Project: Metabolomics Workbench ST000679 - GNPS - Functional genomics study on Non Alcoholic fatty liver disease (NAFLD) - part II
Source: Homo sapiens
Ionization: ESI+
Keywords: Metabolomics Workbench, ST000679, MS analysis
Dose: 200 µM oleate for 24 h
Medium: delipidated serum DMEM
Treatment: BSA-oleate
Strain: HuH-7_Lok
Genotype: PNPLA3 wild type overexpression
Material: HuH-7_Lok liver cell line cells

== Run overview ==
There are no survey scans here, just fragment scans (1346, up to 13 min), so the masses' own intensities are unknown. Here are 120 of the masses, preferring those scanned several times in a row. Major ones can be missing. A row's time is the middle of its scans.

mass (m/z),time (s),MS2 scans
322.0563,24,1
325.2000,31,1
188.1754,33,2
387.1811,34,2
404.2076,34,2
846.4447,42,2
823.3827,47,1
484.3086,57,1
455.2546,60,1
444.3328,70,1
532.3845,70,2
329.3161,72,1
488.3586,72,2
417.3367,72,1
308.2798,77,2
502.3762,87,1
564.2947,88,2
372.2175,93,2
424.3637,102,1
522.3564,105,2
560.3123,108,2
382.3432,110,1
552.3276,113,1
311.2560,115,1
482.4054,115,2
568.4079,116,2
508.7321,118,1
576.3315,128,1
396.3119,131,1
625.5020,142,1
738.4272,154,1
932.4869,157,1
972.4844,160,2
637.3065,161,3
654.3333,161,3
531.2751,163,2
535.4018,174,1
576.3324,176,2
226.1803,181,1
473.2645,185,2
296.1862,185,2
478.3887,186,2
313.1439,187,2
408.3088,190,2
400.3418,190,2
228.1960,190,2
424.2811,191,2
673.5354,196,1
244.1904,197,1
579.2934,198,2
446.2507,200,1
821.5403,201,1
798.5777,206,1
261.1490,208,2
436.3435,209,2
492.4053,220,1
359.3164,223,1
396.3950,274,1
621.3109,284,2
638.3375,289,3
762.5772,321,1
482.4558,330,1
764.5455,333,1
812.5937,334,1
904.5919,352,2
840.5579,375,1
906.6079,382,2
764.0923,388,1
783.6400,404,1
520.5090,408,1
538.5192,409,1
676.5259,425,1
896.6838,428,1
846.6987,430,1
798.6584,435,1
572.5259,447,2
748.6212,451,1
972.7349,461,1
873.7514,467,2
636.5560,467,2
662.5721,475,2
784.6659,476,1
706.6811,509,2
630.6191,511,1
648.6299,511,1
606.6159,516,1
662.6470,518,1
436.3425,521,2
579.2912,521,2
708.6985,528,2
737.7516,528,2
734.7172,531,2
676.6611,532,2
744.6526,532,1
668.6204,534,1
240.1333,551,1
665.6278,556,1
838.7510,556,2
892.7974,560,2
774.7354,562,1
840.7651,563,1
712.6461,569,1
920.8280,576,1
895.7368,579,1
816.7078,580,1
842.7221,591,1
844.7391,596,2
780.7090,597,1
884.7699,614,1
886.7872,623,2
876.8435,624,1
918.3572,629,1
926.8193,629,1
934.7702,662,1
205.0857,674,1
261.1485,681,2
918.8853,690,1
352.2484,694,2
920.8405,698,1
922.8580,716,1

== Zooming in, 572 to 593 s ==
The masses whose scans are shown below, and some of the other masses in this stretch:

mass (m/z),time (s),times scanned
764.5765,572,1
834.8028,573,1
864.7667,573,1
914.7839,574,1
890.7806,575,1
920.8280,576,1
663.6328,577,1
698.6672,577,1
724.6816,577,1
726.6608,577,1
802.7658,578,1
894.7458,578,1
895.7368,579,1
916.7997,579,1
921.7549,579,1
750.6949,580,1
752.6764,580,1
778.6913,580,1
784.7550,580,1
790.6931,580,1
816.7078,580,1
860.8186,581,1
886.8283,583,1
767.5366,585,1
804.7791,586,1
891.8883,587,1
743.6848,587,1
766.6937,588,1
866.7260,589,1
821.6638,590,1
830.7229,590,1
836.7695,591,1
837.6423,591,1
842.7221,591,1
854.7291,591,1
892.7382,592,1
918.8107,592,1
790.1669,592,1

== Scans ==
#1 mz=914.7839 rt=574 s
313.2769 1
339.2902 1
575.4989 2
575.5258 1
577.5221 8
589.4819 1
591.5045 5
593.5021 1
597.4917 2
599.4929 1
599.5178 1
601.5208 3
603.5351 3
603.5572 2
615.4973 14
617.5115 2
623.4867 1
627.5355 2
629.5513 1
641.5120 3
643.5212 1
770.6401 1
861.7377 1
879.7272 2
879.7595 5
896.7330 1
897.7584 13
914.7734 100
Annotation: Ion formula C57H104NO7+; adduct and structure open. Class: Glycerolipids.
Peak formulas, by exact mass:
914.7734 C57H104NO7+ precursor
897.7584 C57H101O7+ (loss of NH3)
861.7377 C57H97O5+ (loss of 2 H2O + NH3)
641.5120 C41H69O5+
629.5513 C41H73O4+
627.5355 C41H71O4+
623.4867 C37H67O7+
617.5115 C39H69O5+
615.4973 C39H67O5+
603.5572 C36H75O6+
603.5351 C39H71O4+
601.5208 C39H69O4+
589.4819 C37H65O5+
575.5258 C34H71O6+
339.2902 C21H39O3+

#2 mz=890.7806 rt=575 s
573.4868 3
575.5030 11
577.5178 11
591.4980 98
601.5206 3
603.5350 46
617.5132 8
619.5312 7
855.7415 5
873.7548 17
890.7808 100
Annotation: Tentative composition C55H104NO7+.
Peak formulas, by exact mass:
890.7808 C55H104NO7+ precursor
873.7548 C55H101O7+ (loss of NH3)
855.7415 C55H99O6+ (loss of H2O + NH3)
619.5312 C39H71O5+
617.5132 C39H69O5+
603.5350 C39H71O4+
591.4980 C37H67O5+
577.5178 C37H69O4+
575.5030 C37H67O4+

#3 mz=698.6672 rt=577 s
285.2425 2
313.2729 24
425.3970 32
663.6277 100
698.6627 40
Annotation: DG 16:0_24:0, C43H84O5, [M+NH4]+; diacylglycerol by its class-specific fragments. The spectrum gives chain length, not branching or attachment site.
Peak formulas, by exact mass:
698.6627 C43H88NO5+ precursor
663.6277 C43H83O4+ (loss of H2O + NH3)
425.3970 C27H53O3+
313.2729 C19H37O3+

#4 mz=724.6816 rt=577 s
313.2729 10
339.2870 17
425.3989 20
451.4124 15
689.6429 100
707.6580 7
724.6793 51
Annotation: diacylglycerol; DG 42:1; C45H86O5; [M+NH4]+. Sum composition; the individual chains are not resolved.
Peak formulas, by exact mass:
724.6793 C45H90NO5+ precursor
707.6580 C45H87O5+ (loss of NH3)
689.6429 C45H85O4+ (loss of H2O + NH3)
451.4124 C29H55O3+
425.3989 C27H53O3+
313.2729 C19H37O3+

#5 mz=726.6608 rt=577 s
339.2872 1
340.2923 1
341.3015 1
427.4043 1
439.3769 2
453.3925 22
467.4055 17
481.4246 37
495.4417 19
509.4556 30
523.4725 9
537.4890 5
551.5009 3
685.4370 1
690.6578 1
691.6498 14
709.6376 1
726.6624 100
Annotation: Ion formula C44H88NO6+; adduct and structure open. Class: Glycerolipids.
Peak formulas, by exact mass:
726.6624 C44H88NO6+ precursor
551.5009 C35H67O4+
537.4890 C34H65O4+
523.4725 C33H63O4+
509.4556 C32H61O4+
495.4417 C31H59O4+
481.4246 C30H57O4+
453.3925 C28H53O4+
439.3769 C27H51O4+

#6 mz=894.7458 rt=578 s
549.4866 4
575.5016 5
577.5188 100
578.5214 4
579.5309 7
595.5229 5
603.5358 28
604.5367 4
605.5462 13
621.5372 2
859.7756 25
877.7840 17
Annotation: Tentative composition C57H98NO6+.

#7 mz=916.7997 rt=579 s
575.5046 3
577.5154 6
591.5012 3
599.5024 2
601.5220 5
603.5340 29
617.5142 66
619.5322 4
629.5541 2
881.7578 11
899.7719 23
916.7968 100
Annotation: Ion C57H106NO7+, likely [M+NH4]+ of C57H102O7; structure open. Class: Glycerolipids.
Peak formulas, by exact mass:
916.7968 C57H106NO7+ precursor
899.7719 C57H103O7+ (loss of NH3)
881.7578 C57H101O6+ (loss of H2O + NH3)
619.5322 C39H71O5+
617.5142 C39H69O5+
603.5340 C39H71O4+
601.5220 C39H69O4+
575.5046 C37H67O4+

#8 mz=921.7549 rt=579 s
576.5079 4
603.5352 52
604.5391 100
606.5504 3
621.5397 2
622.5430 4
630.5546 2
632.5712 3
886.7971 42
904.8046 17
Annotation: Appears at about the same time as scan 7, and together they fit one molecule, C57H102O7, as [M+NH4]+ there and [M+Na]+ here. So this ion is probably C57H102NaO7+.

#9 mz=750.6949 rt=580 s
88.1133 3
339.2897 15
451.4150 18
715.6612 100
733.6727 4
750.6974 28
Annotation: Ion C47H92NO5+, likely [M+NH4]+ of C47H88O5; structure open. Class: Glycerolipids.
Peak formulas, by exact mass:
750.6974 C47H92NO5+ precursor
733.6727 C47H89O5+ (loss of NH3)
715.6612 C47H87O4+ (loss of H2O + NH3)
451.4150 C29H55O3+
339.2897 C21H39O3+

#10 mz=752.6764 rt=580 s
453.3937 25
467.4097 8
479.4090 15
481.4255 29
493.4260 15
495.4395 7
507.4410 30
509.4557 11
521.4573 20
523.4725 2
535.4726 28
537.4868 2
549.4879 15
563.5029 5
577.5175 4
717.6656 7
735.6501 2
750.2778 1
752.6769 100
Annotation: Ion formula C46H90NO6+; adduct and structure open. Class: Glycerolipids.
Peak formulas, by exact mass:
752.6769 C46H90NO6+ precursor
735.6501 C46H87O6+ (loss of NH3)
717.6656 C46H87NO4+•
577.5175 C37H69O4+
563.5029 C36H67O4+
549.4879 C35H65O4+
537.4868 C34H65O4+
535.4726 C34H63O4+
523.4725 C33H63O4+
521.4573 C33H61O4+
509.4557 C32H61O4+
507.4410 C32H59O4+
495.4395 C31H59O4+
493.4260 C31H57O4+
481.4255 C30H57O4+
479.4090 C30H55O4+
467.4097 C29H55O4+
453.3937 C28H53O4+

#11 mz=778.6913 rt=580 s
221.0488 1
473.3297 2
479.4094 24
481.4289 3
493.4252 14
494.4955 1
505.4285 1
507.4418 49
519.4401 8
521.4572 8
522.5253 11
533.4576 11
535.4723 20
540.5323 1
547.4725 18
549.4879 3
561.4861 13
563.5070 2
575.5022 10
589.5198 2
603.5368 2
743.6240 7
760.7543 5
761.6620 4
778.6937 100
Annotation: Ion formula C48H92NO6+; adduct and structure open. Class: Glycerolipids.
Peak formulas, by exact mass:
778.6937 C48H92NO6+ precursor
761.6620 C48H89O6+ (loss of NH3)
575.5022 C37H67O4+
561.4861 C36H65O4+
549.4879 C35H65O4+
547.4725 C35H63O4+
535.4723 C34H63O4+
533.4576 C34H61O4+
522.5253 C34H68NO2+
521.4572 C33H61O4+
519.4401 C33H59O4+
507.4418 C32H59O4+
493.4252 C31H57O4+
479.4094 C30H55O4+

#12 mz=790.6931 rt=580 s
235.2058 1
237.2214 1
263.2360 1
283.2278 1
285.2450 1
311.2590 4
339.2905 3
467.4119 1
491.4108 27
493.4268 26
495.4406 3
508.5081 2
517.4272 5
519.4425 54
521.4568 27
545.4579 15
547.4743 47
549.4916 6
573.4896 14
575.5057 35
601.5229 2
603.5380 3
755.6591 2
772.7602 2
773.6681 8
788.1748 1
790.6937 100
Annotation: Lipid: TG 46:3 (C49H88O6, [M+NH4]+).
Peak formulas, by exact mass:
790.6937 C49H92NO6+ precursor
773.6681 C49H89O6+ (loss of NH3)
603.5380 C39H71O4+
575.5057 C37H67O4+
573.4896 C37H65O4+
547.4743 C35H63O4+
545.4579 C35H61O4+
521.4568 C33H61O4+
519.4425 C33H59O4+
517.4272 C33H57O4+
508.5081 C33H66NO2+
495.4406 C31H59O4+
493.4268 C31H57O4+
491.4108 C31H55O4+
339.2905 C21H39O3+
311.2590 C19H35O3+

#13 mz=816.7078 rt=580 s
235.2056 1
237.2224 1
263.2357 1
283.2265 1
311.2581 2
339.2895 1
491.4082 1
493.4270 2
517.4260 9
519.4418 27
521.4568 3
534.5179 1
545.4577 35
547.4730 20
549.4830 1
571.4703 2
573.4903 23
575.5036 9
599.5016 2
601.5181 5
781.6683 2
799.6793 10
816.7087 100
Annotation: triacylglycerol; TG 48:4; C51H90O6; [M+NH4]+. Only the total of carbons and double bonds is known.
Peak formulas, by exact mass:
816.7087 C51H94NO6+ precursor
799.6793 C51H91O6+ (loss of NH3)
781.6683 C51H89O5+ (loss of H2O + NH3)
601.5181 C39H69O4+
599.5016 C39H67O4+
575.5036 C37H67O4+
573.4903 C37H65O4+
571.4703 C37H63O4+
547.4730 C35H63O4+
545.4577 C35H61O4+
521.4568 C33H61O4+
519.4418 C33H59O4+
517.4260 C33H57O4+
493.4270 C31H57O4+
311.2581 C19H35O3+

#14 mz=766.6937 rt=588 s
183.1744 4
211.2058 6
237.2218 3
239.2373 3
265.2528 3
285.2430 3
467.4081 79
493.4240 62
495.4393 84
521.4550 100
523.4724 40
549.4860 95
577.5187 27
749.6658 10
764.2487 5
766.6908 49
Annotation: [M+NH4]+ of TG 44:1, C47H88O6 (rule-based lipid annotation). Only the total of carbons and double bonds is known.
Peak formulas, by exact mass:
766.6908 C47H92NO6+ precursor
749.6658 C47H89O6+ (loss of NH3)
577.5187 C37H69O4+
549.4860 C35H65O4+
523.4724 C33H63O4+
521.4550 C33H61O4+
495.4393 C31H59O4+
493.4240 C31H57O4+
467.4081 C29H55O4+
211.2058 C14H27O+
183.1744 C12H23O+

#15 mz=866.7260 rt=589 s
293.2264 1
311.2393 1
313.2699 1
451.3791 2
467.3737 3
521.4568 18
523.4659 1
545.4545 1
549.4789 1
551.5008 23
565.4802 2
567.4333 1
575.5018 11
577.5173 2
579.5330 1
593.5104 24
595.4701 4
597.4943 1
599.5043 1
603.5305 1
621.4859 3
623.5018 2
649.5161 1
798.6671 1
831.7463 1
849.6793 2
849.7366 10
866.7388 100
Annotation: Level 3: TG 52:7 | C55H92O6 | [M+NH4]+. Only the total of carbons and double bonds is known.
Peak formulas, by exact mass:
623.5018 C41H67O4+
621.4859 C41H65O4+
595.4701 C39H63O4+
593.5104 C37H69O5+
579.5330 C37H71O4+
577.5173 C37H69O4+
575.5018 C37H67O4+
565.4802 C35H65O5+
551.5008 C35H67O4+
521.4568 C33H61O4+
467.3737 C28H51O5+
451.3791 C28H51O4+

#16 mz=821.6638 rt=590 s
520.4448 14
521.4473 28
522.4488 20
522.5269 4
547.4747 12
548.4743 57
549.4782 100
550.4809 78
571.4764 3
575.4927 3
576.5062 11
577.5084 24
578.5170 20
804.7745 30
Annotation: Tentative composition C51H90NaO6+.

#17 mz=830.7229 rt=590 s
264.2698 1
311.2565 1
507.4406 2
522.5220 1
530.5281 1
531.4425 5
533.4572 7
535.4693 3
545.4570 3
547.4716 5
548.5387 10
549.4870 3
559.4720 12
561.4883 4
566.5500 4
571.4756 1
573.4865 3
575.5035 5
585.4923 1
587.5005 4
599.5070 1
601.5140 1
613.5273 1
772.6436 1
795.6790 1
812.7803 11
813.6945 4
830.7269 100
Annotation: Ion formula C52H96NO6+; adduct and structure open. Class: Glycerolipids.
Peak formulas, by exact mass:
830.7269 C52H96NO6+ precursor
813.6945 C52H93O6+ (loss of NH3)
772.6436 C48H86NO6+ (loss of C4H10)
587.5005 C38H67O4+
575.5035 C37H67O4+
573.4865 C37H65O4+
566.5500 C36H72NO3+
561.4883 C36H65O4+
559.4720 C36H63O4+
549.4870 C35H65O4+
548.5387 C36H70NO2+
547.4716 C35H63O4+
545.4570 C35H61O4+
535.4693 C34H63O4+
533.4572 C34H61O4+
531.4425 C34H59O4+
530.5281 C36H68NO+
522.5220 C34H68NO2+
507.4406 C32H59O4+
311.2565 C19H35O3+
264.2698 C18H34N+

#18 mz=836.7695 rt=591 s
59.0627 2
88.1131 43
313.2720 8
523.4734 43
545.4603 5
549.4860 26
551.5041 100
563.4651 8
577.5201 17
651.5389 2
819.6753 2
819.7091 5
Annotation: Ion formula C52H102NO6+; adduct and structure open. Class: Glycerolipids.
Peak formulas, by exact mass:
577.5201 C37H69O4+
551.5041 C35H67O4+
549.4860 C35H65O4+
523.4734 C33H63O4+
313.2720 C19H37O3+

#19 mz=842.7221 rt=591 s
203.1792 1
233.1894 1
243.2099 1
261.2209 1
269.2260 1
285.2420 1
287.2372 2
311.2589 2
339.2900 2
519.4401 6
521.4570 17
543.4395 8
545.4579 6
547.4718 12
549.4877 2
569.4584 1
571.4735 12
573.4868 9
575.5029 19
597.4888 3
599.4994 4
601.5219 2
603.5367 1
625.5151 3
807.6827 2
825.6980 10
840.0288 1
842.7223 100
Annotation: Lipid: TG 50:5 (C53H92O6, [M+NH4]+).
Peak formulas, by exact mass:
842.7223 C53H96NO6+ precursor
825.6980 C53H93O6+ (loss of NH3)
807.6827 C53H91O5+ (loss of H2O + NH3)
603.5367 C39H71O4+
601.5219 C39H69O4+
597.4888 C39H65O4+
575.5029 C37H67O4+
573.4868 C37H65O4+
571.4735 C37H63O4+
569.4584 C37H61O4+
549.4877 C35H65O4+
547.4718 C35H63O4+
545.4579 C35H61O4+
543.4395 C35H59O4+
521.4570 C33H61O4+
519.4401 C33H59O4+
339.2900 C21H39O3+
311.2589 C19H35O3+
287.2372 C20H31O+
285.2420 C17H33O3+
269.2260 C20H29+
261.2209 C18H29O+
233.1894 C16H25O+
203.1792 C15H23+

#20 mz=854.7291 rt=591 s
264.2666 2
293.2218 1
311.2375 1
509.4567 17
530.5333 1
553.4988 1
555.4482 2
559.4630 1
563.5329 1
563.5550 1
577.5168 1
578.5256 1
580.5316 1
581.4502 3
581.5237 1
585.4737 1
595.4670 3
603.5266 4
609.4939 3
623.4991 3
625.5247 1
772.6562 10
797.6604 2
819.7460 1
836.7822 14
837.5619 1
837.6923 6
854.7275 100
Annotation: Tentative composition C54H96NO6+.
Peak formulas, by exact mass:
854.7275 C54H96NO6+ precursor
837.6923 C54H93O6+ (loss of NH3)
609.4939 C36H67NO6+•
577.5168 C37H69O4+
563.5550 C41H71+
553.4988 C38H65O2+
509.4567 C32H61O4+
311.2375 C22H31O+

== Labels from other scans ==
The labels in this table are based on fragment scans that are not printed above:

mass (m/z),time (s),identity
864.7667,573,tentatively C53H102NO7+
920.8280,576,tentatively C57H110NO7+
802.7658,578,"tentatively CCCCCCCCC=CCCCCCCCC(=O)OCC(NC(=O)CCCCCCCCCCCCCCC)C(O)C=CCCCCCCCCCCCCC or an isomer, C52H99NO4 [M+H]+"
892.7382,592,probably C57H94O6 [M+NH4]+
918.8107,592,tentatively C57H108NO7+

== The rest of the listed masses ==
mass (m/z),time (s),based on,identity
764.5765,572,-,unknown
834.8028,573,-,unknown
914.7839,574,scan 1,C57H104NO7+
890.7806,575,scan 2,tentatively C55H104NO7+
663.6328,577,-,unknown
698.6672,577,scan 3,"DG 16:0_24:0, C43H84O5 [M+NH4]+"
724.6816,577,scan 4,"DG 42:1, C45H86O5 [M+NH4]+"
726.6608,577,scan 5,C44H88NO6+
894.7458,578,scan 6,perhaps an isotope peak of C57H98NO6+
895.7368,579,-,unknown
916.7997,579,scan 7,probably C57H102O7 [M+NH4]+
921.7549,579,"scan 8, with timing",probably [M+Na]+ of the molecule that gives 916.7997 (C57H102O7)
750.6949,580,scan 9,probably C47H88O5 [M+NH4]+
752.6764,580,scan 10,C46H90NO6+
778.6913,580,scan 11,C48H92NO6+
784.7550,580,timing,probably [M+H-H2O]+ of the molecule that gives 802.7658 (C52H99NO4)
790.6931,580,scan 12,"TG 46:3, C49H88O6 [M+NH4]+"
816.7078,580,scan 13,"TG 48:4, C51H90O6 [M+NH4]+"
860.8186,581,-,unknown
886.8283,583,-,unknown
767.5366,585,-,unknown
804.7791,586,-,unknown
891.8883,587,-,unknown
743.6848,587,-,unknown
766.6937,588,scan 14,"TG 44:1, C47H88O6 [M+NH4]+"
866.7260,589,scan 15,"TG 52:7, C55H92O6 [M+NH4]+"
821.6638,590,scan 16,tentatively C51H90NaO6+
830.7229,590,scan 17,C52H96NO6+
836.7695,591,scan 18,C52H102NO6+
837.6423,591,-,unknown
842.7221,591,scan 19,"TG 50:5, C53H92O6 [M+NH4]+"
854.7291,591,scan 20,tentatively C54H96NO6+
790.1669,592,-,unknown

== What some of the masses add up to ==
- At 578 s, 2 masses probably come from one molecule, tentatively CCCCCCCCC=CCCCCCCCC(=O)OCC(NC(=O)CCCCCCCCCCCCCCC)C(O)C=CCCCCCCCCCCCCC or an isomer (C52H99NO4): 802.7658 [M+H]+ and 784.7550 [M+H-H2O]+.
- At 579 s, 2 masses probably come from one molecule, C57H102O7: 916.7997 [M+NH4]+ and 921.7549 [M+Na]+.